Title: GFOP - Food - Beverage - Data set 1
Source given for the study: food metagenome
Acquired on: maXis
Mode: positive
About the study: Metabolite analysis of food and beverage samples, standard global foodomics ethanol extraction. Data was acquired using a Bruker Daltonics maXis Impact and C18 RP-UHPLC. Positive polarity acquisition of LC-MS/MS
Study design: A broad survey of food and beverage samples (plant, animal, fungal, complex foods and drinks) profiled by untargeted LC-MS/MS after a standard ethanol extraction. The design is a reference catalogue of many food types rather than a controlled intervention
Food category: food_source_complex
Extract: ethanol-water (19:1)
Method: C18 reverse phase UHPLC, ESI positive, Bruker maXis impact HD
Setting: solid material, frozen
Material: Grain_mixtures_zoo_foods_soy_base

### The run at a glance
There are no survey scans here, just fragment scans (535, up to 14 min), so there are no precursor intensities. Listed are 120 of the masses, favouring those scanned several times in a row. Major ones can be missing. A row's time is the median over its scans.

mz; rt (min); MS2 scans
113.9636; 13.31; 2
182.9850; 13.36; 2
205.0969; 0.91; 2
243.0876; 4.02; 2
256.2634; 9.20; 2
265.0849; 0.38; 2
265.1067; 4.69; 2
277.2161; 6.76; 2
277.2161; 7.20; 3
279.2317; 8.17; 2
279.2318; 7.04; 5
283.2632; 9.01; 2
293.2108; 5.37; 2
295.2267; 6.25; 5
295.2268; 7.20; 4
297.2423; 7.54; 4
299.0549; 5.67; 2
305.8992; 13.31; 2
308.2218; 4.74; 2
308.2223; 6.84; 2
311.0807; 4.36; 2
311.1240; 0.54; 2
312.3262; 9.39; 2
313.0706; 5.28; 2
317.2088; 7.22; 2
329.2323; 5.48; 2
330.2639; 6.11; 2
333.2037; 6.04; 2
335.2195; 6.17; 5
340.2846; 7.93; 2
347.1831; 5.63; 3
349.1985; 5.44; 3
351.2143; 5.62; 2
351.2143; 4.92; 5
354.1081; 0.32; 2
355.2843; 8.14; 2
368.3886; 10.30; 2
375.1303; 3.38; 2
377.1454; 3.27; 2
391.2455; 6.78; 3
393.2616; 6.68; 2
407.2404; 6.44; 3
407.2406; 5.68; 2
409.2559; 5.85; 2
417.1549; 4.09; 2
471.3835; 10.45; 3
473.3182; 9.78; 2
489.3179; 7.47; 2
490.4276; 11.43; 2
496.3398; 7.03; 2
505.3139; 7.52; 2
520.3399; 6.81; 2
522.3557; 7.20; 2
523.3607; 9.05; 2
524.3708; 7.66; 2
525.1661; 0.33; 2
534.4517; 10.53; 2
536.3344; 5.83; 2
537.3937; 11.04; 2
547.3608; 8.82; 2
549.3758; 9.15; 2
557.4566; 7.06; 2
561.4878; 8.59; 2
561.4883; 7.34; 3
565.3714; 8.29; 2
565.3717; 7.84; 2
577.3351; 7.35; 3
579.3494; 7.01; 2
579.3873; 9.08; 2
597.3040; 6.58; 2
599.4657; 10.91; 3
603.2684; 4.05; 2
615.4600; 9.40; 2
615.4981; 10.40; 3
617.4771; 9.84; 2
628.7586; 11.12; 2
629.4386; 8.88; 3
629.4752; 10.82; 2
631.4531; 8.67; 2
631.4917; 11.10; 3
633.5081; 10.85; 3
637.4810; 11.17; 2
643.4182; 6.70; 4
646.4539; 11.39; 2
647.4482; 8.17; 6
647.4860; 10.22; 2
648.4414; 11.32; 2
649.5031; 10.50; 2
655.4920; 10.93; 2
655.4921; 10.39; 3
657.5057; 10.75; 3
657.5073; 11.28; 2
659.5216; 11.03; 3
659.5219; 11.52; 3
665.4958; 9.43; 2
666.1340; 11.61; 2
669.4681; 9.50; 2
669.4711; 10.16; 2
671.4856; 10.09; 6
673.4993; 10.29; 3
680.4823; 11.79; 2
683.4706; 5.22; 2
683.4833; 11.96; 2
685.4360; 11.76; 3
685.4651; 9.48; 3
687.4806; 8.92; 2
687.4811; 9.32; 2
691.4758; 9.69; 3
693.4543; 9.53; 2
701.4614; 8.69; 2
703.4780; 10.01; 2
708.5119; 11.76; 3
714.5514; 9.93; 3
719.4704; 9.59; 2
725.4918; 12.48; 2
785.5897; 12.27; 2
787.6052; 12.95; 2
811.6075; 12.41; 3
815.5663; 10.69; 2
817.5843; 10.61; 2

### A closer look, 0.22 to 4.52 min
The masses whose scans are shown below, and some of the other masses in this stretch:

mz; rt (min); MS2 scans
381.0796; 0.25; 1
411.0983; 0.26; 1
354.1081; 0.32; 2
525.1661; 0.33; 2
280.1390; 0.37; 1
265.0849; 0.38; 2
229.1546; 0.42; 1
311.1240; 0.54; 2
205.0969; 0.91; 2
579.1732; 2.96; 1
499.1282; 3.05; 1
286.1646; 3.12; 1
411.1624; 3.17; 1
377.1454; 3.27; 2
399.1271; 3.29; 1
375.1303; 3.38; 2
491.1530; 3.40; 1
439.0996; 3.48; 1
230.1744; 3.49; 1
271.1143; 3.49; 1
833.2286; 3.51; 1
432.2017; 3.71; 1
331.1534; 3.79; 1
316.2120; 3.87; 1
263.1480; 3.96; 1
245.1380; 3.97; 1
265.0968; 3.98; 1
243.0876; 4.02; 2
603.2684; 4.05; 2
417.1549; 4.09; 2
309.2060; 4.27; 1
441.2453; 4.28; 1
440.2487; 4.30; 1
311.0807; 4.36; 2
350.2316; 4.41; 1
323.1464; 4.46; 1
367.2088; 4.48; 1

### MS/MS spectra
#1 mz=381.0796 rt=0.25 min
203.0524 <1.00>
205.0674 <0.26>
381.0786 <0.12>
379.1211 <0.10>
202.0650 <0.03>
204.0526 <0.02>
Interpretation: Ion C15H18NaO10+, likely [M+Na]+ of C15H18O10; structure open. A better scan would help confirm this. (p = 0.70).
Annotated peaks:
m/z 381.0786 C15H18NaO10+ precursor
m/z 203.0524 C6H12NaO6+ (loss of C9H6O4)

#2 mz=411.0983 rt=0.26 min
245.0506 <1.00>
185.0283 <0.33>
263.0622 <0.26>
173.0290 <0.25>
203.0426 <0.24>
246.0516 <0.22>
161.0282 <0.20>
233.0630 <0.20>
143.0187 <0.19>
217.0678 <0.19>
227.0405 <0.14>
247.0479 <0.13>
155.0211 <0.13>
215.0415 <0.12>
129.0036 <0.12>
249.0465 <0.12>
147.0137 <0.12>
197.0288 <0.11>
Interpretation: Mass differences fit C6H10O5 to 249.0465. Formula candidates: C19H18F3N2O3S+, score 0.49. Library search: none.

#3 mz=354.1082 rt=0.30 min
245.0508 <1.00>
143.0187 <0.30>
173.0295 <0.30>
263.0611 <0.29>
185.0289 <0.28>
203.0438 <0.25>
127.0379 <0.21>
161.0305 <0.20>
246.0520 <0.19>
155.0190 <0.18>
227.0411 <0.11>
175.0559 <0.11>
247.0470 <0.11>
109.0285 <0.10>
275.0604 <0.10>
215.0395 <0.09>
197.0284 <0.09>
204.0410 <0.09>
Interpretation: Low-mass fragments fit 109.0285 C6H5O2+. No confident formula. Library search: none.

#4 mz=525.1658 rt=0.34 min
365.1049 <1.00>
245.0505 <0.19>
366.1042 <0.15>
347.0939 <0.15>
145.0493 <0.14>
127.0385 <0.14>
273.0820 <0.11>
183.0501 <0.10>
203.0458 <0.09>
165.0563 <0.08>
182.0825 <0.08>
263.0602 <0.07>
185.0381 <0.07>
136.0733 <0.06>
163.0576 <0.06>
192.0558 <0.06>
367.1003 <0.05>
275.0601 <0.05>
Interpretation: Low-mass fragments fit 145.0493 C6H9O4+, 127.0385 C6H7O3+. No confident formula. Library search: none.

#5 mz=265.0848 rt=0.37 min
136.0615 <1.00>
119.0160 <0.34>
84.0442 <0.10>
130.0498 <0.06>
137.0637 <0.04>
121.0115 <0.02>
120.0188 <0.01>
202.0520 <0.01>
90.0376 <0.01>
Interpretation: Ion formula C9H17N2O5S+; adduct and structure open.

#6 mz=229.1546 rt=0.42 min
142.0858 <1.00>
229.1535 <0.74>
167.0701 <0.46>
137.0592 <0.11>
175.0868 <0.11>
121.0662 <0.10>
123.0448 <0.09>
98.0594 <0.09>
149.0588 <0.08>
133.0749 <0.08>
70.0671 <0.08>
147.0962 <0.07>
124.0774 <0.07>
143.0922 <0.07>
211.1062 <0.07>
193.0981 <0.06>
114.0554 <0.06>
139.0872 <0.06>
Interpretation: [M]+ of C11H21N2O3; best candidate, uncertain: Tmap, CC(C(=O)N1CCCC1C(=O)[O-])[N+](C)(C)C. A better scan would help confirm this. (p = 0.63).
Chance of each structure for C11H20N2O3 [M]+:
Tmap, CC(C(=O)N1CCCC1C(=O)[O-])[N+](C)(C)C (0.63)
not listed (0.37)
Annotated peaks:
m/z 229.1535 C11H21N2O3+ precursor
m/z 142.0858 C7H12NO2+ (loss of C4H9NO)
m/z 139.0872 C7H11N2O+ (loss of C4H10O2)
m/z 137.0592 C8H9O2+
m/z 123.0448 C7H7O2+
m/z 114.0554 C5H8NO2+ (loss of C6H13NO)
m/z 98.0594 C5H8NO+ (loss of C6H13NO2)

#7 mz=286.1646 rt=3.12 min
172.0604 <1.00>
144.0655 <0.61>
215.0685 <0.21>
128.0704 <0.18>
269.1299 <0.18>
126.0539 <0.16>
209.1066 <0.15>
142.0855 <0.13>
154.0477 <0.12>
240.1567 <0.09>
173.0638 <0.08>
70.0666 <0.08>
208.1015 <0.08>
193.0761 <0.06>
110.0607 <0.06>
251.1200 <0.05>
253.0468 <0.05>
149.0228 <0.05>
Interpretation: Tentative composition C14H24NO5+. (p = 0.75).
Annotated peaks:
m/z 172.0604 C7H10NO4+ (loss of C7H14O)
m/z 149.0228 C8H5O3+
m/z 144.0655 C6H10NO3+ (loss of C8H14O2)
m/z 142.0855 C7H12NO2+ (loss of C7H12O3)
m/z 128.0704 C6H10NO2+ (loss of C8H14O3)
m/z 126.0539 C6H8NO2+ (loss of C8H16O3)
m/z 110.0607 C6H8NO+ (loss of C8H16O4)

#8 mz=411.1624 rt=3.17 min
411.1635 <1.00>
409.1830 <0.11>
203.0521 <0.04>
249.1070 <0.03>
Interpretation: Ion C18H28NaO9+, likely [M+Na]+ of C18H28O9; structure open.

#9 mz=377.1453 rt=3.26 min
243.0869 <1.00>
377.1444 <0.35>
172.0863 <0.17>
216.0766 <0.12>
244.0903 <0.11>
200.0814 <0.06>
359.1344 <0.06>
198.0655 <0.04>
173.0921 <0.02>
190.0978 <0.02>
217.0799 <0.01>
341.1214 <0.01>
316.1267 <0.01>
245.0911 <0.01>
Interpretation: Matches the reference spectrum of Riboflavin. Formula C17H20N4O6, ion [M+H]+, structure Cc1cc2nc3c(O)nc(=O)nc-3n(CC(O)C(O)C(O)CO)c2cc1C. A positional isomer or stereoisomer could give the same spectrum.
Annotated peaks:
m/z 377.1444 C17H21N4O6+ precursor
m/z 359.1344 C17H19N4O5+ (loss of H2O)
m/z 200.0814 C11H10N3O+ (loss of C6H11NO5)
m/z 198.0655 C11H8N3O+ (loss of C6H13NO5)
m/z 172.0863 C10H10N3+

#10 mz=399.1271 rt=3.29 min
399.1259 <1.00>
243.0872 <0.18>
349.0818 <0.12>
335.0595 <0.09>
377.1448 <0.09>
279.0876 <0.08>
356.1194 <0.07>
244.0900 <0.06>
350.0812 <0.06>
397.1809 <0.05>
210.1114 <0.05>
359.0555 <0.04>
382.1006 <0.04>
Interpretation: Appears at about the same time as scan 9, and the two masses fit one molecule, C17H20N4O6, as [M+H]+ there and [M+Na]+ here. [M+Na]+ of C17H20N4O6; best candidate, uncertain: Riboflavin, Cc1cc2nc3c(=O)[nH]c(=O)nc-3n(CC(O)C(O)C(O)CO)c2cc1C.

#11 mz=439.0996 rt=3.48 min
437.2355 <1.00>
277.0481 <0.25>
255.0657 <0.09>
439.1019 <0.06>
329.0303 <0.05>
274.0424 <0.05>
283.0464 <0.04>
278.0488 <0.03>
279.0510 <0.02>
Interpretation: Ion formula C21H20NaO9+; adduct and structure open. Much of the strong signal is not assigned to this ion.

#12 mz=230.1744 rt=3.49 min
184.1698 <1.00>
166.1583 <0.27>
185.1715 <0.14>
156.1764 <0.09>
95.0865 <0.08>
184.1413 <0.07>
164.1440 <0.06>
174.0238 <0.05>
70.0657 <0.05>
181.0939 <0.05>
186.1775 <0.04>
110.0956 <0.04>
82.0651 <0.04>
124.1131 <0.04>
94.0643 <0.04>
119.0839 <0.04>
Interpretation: Ion C12H24NO3+, likely [M+H]+ of C12H23NO3; structure open. (p = 0.94).
Annotated peaks:
m/z 184.1698 C11H22NO+ (loss of CH2O2)
m/z 166.1583 C11H20N+ (loss of CH2O2 + H2O)
m/z 164.1440 C11H18N+
m/z 110.0956 C7H12N+ (loss of C5H12O3)
m/z 94.0643 C6H8N+
m/z 82.0651 C5H8N+ (loss of C7H16O3)
m/z 70.0657 C4H8N+ (loss of C8H16O3)

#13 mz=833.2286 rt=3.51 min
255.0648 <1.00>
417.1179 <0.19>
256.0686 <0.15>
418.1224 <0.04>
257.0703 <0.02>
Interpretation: Ion formula C42H41O18+; adduct and structure open. (p = 0.96).
Annotated peaks:
m/z 417.1179 C21H21O9+
m/z 255.0648 C15H11O4+

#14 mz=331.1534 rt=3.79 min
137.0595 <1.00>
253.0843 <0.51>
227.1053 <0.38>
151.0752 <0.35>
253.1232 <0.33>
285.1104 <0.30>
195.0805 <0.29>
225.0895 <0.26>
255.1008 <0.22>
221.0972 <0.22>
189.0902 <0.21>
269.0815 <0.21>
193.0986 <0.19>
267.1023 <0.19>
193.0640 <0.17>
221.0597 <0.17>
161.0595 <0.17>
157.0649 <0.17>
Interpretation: Ion C19H23O5+, likely [M+H]+ of C19H22O5; structure open.

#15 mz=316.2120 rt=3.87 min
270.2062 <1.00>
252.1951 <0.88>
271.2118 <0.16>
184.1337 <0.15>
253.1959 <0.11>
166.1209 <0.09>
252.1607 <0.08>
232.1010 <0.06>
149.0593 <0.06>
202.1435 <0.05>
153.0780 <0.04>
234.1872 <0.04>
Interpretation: Ion C16H30NO5+, likely [M+H]+ of C16H29NO5; structure open. (p = 0.90).
Annotated peaks:
m/z 270.2062 C15H28NO3+ (loss of CH2O2)
m/z 252.1951 C15H26NO2+ (loss of CH2O2 + H2O)
m/z 202.1435 C10H20NO3+ (loss of C6H10O2)
m/z 184.1337 C10H18NO2+ (loss of C6H12O3)
m/z 149.0593 C9H9O2+

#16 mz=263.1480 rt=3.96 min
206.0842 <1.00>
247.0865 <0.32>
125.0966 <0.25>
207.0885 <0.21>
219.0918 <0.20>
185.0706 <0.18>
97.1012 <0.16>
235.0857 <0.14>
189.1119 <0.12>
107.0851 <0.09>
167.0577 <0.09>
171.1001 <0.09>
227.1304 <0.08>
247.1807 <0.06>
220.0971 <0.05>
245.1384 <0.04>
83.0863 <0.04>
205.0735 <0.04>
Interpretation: Low-mass fragments fit 125.0966 C8H13O+, 97.1012 C7H13+. No confident formula. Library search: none.

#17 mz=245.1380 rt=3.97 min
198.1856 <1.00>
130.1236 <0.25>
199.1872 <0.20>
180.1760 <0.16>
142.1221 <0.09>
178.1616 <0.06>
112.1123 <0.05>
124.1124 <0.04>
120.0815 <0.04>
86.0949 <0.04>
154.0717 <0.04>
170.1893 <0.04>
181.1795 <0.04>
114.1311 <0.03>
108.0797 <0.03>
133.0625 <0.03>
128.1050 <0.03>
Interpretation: Tentative composition C12H21O5+. Another ion of the same compound would help confirm this. Much of the strong signal is not assigned to this ion.

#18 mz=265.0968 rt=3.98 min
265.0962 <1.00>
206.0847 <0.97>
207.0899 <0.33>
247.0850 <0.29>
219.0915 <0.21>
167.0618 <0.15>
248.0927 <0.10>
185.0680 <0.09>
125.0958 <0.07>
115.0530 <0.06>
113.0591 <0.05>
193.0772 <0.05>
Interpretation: Tentative composition C16H13N2O2+. The call may need more than this one scan. (p = 0.71).
Chance of each structure for C16H12N2O2 [M+H]+:
Perlolyrine, OCc1ccc(-c2nccc3c2[nH]c2ccccc23)o1 (0.25)
[2-(9H-pyrido[3,4-b]indol-1-yl)furan-3-yl]methanol, OCc1ccoc1-c1nccc2c1[nH]c1ccccc12 (0.17)
OCc1ccc(-c2nccc3[nH]c4ccccc4c23)o1 (0.05)
not listed (0.53)
Annotated peaks:
m/z 265.0962 C16H13N2O2+ precursor
m/z 219.0915 C15H11N2+ (loss of CH2O2)
m/z 206.0847 C14H10N2+•

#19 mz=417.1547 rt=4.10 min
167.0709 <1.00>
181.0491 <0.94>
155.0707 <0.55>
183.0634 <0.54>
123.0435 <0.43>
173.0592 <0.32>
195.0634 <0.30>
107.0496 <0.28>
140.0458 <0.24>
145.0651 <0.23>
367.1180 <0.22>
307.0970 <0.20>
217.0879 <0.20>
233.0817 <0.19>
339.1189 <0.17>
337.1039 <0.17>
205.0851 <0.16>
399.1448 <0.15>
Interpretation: Ion formula C22H25O8+; adduct and structure open. (p = 0.99).
Annotated peaks:
m/z 399.1448 C22H23O7+ (loss of H2O)
m/z 367.1180 C21H19O6+
m/z 307.0970 C19H15O4+
m/z 205.0851 C12H13O3+
m/z 181.0491 C9H9O4+
m/z 173.0592 C11H9O2+
m/z 167.0709 C9H11O3+
m/z 155.0707 C8H11O3+
m/z 145.0651 C10H9O+
m/z 140.0458 C7H8O3+•
m/z 123.0435 C7H7O2+
m/z 107.0496 C7H7O+

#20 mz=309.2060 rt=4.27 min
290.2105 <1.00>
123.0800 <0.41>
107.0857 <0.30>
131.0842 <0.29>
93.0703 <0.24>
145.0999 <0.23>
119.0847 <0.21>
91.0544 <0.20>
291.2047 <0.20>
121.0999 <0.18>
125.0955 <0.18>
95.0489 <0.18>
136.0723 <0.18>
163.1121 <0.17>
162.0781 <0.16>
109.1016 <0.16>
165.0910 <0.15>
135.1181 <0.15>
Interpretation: Tentative composition C18H29O4+. (p = 0.87).
Annotated peaks:
m/z 165.0910 C10H13O2+ (loss of C8H16O2)
m/z 163.1121 C11H15O+ (loss of C7H14O3)
m/z 125.0955 C8H13O+ (loss of C10H16O3)
m/z 123.0800 C8H11O+ (loss of C10H18O3)
m/z 119.0847 C9H11+ (loss of C9H18O4)
m/z 109.1016 C8H13+
m/z 107.0857 C8H11+
m/z 95.0489 C6H7O+
m/z 93.0703 C7H9+
m/z 91.0544 C7H7+

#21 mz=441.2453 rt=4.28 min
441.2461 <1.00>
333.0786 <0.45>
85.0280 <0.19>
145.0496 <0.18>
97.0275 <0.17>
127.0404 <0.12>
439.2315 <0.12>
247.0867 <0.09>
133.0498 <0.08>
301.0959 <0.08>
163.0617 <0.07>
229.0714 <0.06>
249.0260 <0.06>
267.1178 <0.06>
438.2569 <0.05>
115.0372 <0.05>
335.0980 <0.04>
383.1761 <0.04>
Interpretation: Ion formula C21H38NaO8+; adduct and structure open. A better scan would help confirm this.

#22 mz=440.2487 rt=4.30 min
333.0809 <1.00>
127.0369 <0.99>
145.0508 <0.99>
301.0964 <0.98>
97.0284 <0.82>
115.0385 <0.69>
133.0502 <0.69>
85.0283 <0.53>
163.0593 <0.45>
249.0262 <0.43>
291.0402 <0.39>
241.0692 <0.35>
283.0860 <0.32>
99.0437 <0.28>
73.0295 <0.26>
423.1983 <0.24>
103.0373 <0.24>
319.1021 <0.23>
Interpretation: Ion formula C19H38NO10+; adduct and structure open. Another ion of the same compound would help confirm this.

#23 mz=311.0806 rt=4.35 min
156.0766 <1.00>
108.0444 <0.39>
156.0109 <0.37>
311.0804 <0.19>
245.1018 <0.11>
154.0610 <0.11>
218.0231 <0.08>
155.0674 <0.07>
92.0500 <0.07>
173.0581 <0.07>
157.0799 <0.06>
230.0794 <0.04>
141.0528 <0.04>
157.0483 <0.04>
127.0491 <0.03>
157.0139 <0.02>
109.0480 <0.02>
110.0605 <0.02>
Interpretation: [M+H]+ of C12H14N4O4S, probably Sulfadimethoxine, COc1cc(NS(=O)(=O)c2ccc(N)cc2)nc(OC)n1. (p = 0.79).
Chance of each structure for C12H14N4O4S [M+H]+:
Sulfadimethoxine, COc1cc(NS(=O)(=O)c2ccc(N)cc2)nc(OC)n1 (0.79)
sulphamoprine, COc1cc(OC)nc(NS(=O)(=O)c2ccc(N)cc2)n1 (0.09)
Sulfadoxine, COc1ncnc(NS(=O)(=O)c2ccc(N)cc2)c1OC (0.05)
not listed (0.07)
Annotated peaks:
m/z 311.0804 C12H15N4O4S+ precursor
m/z 218.0231 C6H8N3O4S+ (loss of C6H7N)
m/z 156.0766 C6H10N3O2+ (loss of C6H5NO2S)
m/z 156.0109 C6H6NO2S+ (loss of C6H9N3O2)
m/z 154.0610 C6H8N3O2+ (loss of C6H7NO2S)
m/z 108.0444 C6H6NO+
m/z 92.0500 C6H6N+

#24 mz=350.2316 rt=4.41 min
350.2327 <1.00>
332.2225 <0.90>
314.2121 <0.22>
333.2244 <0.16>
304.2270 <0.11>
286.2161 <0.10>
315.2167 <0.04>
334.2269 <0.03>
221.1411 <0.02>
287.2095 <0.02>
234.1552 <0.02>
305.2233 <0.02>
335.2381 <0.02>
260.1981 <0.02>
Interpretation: Ion C20H32NO4+, likely [M+H]+ of C20H31NO4; structure open. (p = 0.92).
Chance of each structure for C20H31NO4 [M+H]+:
CC12CC3(CCC4C(C)(C(=O)O)CCCC4(C)C3CC1O)CC(=O)N2 (0.10)
not listed (0.90)
Annotated peaks:
m/z 350.2327 C20H32NO4+ precursor
m/z 332.2225 C20H30NO3+ (loss of H2O)
m/z 314.2121 C20H28NO2+ (loss of 2 H2O)
m/z 304.2270 C19H30NO2+ (loss of CH2O2)
m/z 286.2161 C19H28NO+ (loss of CH2O2 + H2O)

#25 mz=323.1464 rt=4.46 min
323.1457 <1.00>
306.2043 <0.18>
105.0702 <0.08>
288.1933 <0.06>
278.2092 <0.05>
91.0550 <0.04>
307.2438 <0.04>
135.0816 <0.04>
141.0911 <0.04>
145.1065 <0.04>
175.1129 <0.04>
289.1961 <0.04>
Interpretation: Low-mass fragments fit 141.0911 C8H13O2+, 105.0702 C8H9+. No confident formula. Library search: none.

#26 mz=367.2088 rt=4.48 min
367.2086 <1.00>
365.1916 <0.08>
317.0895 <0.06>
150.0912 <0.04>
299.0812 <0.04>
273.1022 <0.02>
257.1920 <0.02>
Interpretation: Tentative composition C18H32NaO6+. A better scan would help confirm this.

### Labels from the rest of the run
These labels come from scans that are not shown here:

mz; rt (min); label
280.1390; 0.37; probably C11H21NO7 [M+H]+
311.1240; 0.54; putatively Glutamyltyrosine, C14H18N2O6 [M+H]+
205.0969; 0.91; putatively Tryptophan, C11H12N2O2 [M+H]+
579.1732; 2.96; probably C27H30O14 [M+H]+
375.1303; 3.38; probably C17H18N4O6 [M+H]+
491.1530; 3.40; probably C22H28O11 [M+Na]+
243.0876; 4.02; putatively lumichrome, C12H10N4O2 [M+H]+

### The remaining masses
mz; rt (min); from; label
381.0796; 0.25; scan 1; probably C15H18O10 [M+Na]+
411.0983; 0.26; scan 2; not assigned
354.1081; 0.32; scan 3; not assigned
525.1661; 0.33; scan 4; not assigned
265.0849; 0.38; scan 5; probably C9H17N2O5S+
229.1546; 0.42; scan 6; tentatively Tmap, C11H21N2O3 [M]+
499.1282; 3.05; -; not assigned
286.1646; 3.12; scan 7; tentatively C14H24NO5+
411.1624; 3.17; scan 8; probably C18H28O9 [M+Na]+
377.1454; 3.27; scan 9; putatively Riboflavin, C17H20N4O6 [M+H]+
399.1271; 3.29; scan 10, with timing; probably [M+Na]+ of the molecule that gives 377.1454 (putatively Riboflavin)
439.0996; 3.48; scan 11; probably C21H20NaO9+ (the spectrum may be mixed)
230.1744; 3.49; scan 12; probably C12H23NO3 [M+H]+
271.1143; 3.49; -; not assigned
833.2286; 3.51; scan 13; C42H41O18+
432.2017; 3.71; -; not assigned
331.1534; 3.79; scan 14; probably C19H22O5 [M+H]+
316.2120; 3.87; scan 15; probably C16H29NO5 [M+H]+
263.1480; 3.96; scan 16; not assigned
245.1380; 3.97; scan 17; tentatively C12H21O5+ (the spectrum may be mixed)
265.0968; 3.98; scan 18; tentatively C16H13N2O2+
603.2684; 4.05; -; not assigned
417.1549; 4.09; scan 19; C22H25O8+
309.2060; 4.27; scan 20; tentatively C18H29O4+
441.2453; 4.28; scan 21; probably C21H38NaO8+
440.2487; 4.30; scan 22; probably C19H38NO10+
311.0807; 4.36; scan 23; likely Sulfadimethoxine, C12H14N4O4S [M+H]+, often an added standard
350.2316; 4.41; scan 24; probably C20H31NO4 [M+H]+
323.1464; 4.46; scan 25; not assigned
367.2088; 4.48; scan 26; tentatively C18H32NaO6+

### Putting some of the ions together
- At 3.27 min, 2 masses probably come from one molecule, putatively Riboflavin (C17H20N4O6): 377.1454 [M+H]+ and 399.1271 [M+Na]+.